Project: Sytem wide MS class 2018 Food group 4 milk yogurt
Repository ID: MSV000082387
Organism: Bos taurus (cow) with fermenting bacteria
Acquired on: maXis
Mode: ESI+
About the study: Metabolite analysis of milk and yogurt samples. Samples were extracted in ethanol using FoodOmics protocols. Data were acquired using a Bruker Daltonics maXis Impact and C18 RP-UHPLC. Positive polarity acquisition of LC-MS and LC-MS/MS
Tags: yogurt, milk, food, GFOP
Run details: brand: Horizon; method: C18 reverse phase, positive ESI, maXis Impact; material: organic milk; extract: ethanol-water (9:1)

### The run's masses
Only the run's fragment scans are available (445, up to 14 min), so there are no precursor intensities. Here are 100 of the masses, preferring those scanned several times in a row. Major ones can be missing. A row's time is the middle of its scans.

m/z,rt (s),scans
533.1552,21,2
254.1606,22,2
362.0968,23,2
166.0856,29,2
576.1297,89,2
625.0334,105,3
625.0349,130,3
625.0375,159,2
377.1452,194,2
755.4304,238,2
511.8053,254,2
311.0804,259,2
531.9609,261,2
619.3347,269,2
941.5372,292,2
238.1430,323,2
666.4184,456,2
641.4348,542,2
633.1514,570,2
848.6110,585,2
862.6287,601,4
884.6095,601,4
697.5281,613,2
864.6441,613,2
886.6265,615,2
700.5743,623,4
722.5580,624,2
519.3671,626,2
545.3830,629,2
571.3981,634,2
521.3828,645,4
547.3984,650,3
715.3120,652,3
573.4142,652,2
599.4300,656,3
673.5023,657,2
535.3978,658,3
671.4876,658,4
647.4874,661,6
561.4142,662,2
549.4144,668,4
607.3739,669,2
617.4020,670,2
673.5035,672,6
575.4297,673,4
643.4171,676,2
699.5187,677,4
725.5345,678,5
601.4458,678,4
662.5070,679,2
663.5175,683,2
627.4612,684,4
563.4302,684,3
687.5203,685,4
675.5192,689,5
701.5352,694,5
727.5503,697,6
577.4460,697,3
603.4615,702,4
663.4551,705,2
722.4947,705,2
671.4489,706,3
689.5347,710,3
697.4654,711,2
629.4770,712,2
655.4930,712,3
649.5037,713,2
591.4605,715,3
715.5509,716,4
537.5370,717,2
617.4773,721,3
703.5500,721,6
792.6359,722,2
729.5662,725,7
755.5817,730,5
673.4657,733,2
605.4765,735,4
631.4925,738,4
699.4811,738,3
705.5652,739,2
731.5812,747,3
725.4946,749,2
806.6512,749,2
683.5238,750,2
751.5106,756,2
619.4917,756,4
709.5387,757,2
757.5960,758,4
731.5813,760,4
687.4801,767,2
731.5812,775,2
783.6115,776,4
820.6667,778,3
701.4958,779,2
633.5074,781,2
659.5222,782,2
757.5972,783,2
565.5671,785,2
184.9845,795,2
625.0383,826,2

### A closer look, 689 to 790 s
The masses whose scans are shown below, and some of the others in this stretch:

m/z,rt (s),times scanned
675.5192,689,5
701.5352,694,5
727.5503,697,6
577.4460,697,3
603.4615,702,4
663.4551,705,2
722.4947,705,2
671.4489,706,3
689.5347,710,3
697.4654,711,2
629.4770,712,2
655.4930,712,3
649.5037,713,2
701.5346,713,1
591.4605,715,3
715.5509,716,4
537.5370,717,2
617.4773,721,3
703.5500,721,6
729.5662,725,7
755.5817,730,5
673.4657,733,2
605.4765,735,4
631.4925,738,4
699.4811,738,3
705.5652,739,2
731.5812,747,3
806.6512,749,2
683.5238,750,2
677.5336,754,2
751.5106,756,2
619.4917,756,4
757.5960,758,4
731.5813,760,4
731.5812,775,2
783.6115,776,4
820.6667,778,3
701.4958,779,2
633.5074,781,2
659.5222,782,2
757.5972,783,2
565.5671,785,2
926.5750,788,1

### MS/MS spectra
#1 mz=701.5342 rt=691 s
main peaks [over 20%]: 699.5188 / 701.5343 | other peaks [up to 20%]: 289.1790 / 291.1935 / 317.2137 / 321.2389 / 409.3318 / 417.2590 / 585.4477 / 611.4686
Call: Ion formula probably C41H74NaO7+. A better scan would help confirm this.

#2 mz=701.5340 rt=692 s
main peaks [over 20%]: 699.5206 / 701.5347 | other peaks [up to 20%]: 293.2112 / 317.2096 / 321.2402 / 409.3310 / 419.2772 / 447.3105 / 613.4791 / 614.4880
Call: Ion formula probably C41H74NaO7+. A better scan would help confirm this.

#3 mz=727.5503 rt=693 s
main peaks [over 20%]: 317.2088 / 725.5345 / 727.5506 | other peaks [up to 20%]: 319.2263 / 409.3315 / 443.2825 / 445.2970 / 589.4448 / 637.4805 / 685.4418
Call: Tentative formulas, best first: C45H75O7+ 0.53. Top candidate: [M+H]+ of C45H74O7. Assuming C45H75O7+: assigned product ions: 637.4805 C41H65O5+, 589.4448 C36H61O6+, 445.2970 C27H41O5+, 409.3315 C25H45O4+, 319.2263 C20H31O3+, 317.2088 C20H29O3+. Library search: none.

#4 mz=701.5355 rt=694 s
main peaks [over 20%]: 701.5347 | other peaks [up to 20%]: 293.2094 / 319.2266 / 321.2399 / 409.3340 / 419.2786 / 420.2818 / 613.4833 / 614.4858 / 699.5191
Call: Ion formula probably C41H74NaO7+. Estimated probability 0.82. Likely class: Glycerolipids.
Peak formulas, by exact mass:
  319.2266 C20H31O3+
  701.5347 precursor

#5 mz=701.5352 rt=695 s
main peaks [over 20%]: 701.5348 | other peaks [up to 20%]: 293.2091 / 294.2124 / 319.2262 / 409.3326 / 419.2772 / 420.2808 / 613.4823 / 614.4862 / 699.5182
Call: Ion formula probably C41H74NaO7+.
Peak formulas, by exact mass:
  319.2262 C20H31O3+
  409.3326 C25H45O4+
  701.5348 precursor

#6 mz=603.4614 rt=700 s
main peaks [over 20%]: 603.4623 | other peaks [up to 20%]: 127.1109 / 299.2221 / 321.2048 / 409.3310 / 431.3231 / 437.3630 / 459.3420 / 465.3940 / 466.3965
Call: Ion formula probably C35H64NaO6+.
Peak formulas, by exact mass:
  127.1109 C8H15O+
  299.2221 C17H31O4+
  409.3310 C25H45O4+
  437.3630 C27H49O4+
  459.3420 C27H48NaO4+
  465.3940 C29H53O4+
  603.4623 precursor

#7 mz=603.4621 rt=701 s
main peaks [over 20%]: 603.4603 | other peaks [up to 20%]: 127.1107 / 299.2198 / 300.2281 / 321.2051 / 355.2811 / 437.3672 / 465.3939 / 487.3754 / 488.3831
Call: Ion formula probably C35H64NaO6+.
Peak formulas, by exact mass:
  127.1107 C8H15O+
  465.3939 C29H53O4+
  487.3754 C29H52NaO4+
  603.4603 precursor

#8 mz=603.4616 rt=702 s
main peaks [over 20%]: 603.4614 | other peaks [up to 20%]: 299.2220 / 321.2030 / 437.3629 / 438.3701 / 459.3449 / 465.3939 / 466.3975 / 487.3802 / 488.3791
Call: Ion formula probably C35H64NaO6+.
Peak formulas, by exact mass:
  299.2220 C17H31O4+
  437.3629 C27H49O4+
  459.3449 C27H48NaO4+
  465.3939 C29H53O4+
  603.4614 precursor

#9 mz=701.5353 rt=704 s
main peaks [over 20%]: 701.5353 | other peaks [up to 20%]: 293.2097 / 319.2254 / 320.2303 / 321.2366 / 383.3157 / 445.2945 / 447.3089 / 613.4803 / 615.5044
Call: Ion formula probably C41H74NaO7+.
Peak formulas, by exact mass:
  383.3157 C23H43O4+
  445.2945 C25H42NaO5+
  701.5353 precursor

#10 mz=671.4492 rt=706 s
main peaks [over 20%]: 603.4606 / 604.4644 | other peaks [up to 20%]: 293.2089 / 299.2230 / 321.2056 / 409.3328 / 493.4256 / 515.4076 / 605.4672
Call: Tentative formulas, best first: C38H64NaO8+ 0.25. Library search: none.

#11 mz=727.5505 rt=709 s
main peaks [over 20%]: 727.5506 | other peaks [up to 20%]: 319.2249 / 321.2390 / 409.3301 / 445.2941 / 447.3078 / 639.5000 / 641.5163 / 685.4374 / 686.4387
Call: Ion formula probably C43H76NaO7+.
Peak formulas, by exact mass:
  321.2390 C18H34NaO3+
  639.5000 C41H67O5+
  641.5163 C41H69O5+
  727.5506 precursor

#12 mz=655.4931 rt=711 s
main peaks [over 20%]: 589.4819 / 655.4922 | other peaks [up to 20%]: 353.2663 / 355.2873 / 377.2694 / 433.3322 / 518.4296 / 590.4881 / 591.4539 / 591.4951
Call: C39H68NaO6+; most likely C39H68O6 as [M+Na]+. No structure assigned. A better scan would help confirm this. Estimated probability 0.73.
Peak formulas, by exact mass:
  377.2694 C23H37O4+
  433.3322 C27H45O4+
  591.4539 C34H64NaO6+ loss of C5H4
  655.4922 precursor

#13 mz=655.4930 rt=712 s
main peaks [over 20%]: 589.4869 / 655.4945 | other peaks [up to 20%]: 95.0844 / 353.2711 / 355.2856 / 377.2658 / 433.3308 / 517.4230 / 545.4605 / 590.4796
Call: Ion formula probably C39H68NaO6+. A better scan would help confirm this.

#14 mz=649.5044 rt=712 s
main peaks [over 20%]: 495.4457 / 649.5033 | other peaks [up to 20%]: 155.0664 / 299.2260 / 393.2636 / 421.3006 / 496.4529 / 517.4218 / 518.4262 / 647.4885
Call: Ion formula probably C37H70NaO7+. A better scan would help confirm this.

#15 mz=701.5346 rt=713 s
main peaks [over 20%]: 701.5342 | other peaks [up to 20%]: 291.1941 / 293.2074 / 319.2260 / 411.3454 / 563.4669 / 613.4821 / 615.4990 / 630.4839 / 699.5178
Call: Ion formula probably C41H74NaO7+.
Peak formulas, by exact mass:
  293.2074 C16H30NaO3+
  701.5342 precursor

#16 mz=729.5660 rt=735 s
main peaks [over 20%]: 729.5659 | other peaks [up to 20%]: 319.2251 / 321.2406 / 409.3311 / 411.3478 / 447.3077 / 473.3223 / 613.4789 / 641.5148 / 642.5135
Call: Ion formula probably C43H78NaO7+.
Peak formulas, by exact mass:
  409.3311 C25H45O4+
  411.3478 C25H47O4+
  473.3223 C27H46NaO5+
  613.4789 C37H66NaO5+
  642.5135 C39H71NaO5+•
  729.5659 precursor

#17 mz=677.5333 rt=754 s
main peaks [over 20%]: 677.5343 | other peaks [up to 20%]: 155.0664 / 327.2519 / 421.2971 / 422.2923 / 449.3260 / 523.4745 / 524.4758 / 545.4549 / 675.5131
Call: Ion formula probably C39H74NaO7+.
Peak formulas, by exact mass:
  155.0664 C6H12NaO3+
  449.3260 C25H46NaO5+
  523.4745 C33H63O4+
  545.4549 C33H62NaO4+
  677.5343 precursor

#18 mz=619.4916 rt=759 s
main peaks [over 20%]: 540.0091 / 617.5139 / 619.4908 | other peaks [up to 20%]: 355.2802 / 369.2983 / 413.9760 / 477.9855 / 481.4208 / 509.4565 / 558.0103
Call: Ion formula C36H68NaO6+; adduct and structure open.

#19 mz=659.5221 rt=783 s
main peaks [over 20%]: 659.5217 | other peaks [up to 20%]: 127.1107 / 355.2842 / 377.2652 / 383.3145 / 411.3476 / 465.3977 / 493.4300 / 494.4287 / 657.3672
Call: Ion formula probably C39H72NaO6+.
Peak formulas, by exact mass:
  127.1107 C8H15O+
  355.2842 C21H39O4+
  411.3476 C25H47O4+
  659.5217 precursor

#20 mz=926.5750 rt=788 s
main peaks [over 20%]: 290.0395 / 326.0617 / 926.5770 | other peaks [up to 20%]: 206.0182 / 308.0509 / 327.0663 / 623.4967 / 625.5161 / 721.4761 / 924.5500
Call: C47H86NNaO13P+; most likely C47H86NO13P as [M+Na]+. No structure assigned. Estimated probability 0.88. Likely class: Glycerophospholipids. This ion alone may not settle the call.
Peak formulas, by exact mass:
  206.0182 C4H10NNaO5P+
  290.0395 C8H14NNaO7P+
  926.5770 precursor

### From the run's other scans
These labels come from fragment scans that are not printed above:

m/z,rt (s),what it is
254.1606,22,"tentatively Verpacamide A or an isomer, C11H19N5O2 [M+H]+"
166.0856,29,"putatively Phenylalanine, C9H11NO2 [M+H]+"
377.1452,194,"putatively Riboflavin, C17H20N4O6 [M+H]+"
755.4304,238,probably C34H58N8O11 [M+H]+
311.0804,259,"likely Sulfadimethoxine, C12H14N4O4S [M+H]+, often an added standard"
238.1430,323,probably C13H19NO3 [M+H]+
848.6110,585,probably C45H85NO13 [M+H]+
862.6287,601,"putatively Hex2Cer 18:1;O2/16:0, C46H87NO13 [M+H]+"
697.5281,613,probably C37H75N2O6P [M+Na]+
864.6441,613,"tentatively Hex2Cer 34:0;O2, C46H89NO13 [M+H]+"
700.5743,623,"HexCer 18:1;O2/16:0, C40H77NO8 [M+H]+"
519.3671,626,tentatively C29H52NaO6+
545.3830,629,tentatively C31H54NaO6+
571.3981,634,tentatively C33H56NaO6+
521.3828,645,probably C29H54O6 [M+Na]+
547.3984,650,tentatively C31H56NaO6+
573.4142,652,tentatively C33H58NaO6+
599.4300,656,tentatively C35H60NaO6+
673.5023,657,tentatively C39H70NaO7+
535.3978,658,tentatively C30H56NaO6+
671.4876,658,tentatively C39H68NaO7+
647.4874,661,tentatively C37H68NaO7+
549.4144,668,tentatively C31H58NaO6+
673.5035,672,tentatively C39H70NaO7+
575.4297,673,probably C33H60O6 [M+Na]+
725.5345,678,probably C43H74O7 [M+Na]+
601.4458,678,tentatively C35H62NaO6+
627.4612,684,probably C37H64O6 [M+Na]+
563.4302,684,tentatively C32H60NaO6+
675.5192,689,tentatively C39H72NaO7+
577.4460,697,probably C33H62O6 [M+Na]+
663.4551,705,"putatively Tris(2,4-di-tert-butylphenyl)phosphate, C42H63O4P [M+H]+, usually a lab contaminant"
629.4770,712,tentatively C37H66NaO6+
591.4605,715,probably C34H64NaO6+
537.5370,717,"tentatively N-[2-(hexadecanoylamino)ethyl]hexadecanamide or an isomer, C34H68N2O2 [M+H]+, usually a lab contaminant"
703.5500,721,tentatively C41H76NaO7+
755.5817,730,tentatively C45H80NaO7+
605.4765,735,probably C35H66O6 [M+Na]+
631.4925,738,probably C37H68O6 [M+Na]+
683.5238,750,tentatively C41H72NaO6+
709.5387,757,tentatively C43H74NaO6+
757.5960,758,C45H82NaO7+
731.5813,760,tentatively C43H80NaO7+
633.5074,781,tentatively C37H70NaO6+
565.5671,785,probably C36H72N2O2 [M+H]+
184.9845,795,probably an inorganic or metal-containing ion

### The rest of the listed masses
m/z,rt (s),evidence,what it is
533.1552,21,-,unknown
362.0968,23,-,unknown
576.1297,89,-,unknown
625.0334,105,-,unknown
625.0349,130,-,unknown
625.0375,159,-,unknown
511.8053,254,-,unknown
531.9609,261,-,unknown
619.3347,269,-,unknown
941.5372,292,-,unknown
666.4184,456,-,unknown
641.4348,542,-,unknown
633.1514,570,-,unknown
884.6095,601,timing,probably [M+Na]+ of the molecule that gives 862.6287 (putatively Hex2Cer 18:1;O2/16:0)
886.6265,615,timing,probably [M+Na]+ of the molecule that gives 864.6441 (tentatively Hex2Cer 34:0;O2)
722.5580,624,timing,probably [M+Na]+ of the molecule that gives 700.5743 (HexCer 18:1;O2/16:0)
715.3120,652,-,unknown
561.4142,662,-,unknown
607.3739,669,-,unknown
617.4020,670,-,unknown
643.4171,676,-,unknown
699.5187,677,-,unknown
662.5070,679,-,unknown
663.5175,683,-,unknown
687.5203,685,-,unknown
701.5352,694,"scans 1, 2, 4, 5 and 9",tentatively C41H74NaO7+
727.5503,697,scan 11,tentatively C43H76NaO7+
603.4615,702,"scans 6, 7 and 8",tentatively C35H64NaO6+
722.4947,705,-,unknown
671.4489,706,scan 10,unknown
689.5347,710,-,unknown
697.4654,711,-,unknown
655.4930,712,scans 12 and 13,probably C39H68O6 [M+Na]+
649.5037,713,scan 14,tentatively C37H70NaO7+
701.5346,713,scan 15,tentatively C41H74NaO7+
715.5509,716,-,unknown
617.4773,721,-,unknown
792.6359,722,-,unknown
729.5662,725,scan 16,tentatively C43H78NaO7+
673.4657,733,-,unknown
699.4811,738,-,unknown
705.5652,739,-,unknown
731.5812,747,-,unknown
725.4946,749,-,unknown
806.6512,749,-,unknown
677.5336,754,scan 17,tentatively C39H74NaO7+
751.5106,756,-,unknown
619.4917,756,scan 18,probably C36H68NaO6+
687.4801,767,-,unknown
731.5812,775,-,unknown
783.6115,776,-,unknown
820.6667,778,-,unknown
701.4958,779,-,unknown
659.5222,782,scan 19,tentatively C39H72NaO6+
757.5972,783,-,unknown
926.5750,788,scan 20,probably C47H86NO13P [M+Na]+
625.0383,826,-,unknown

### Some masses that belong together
- At 601 s, 2 masses probably come from one molecule, putatively Hex2Cer 18:1;O2/16:0 (C46H87NO13): 862.6287 [M+H]+ and 884.6095 [M+Na]+.
- At 613 s, 2 masses probably come from one molecule, tentatively Hex2Cer 34:0;O2 (C46H89NO13): 864.6441 [M+H]+ and 886.6265 [M+Na]+.
- At 623 s, 2 masses probably come from one molecule, HexCer 18:1;O2/16:0 (C40H77NO8): 700.5743 [M+H]+ and 722.5580 [M+Na]+.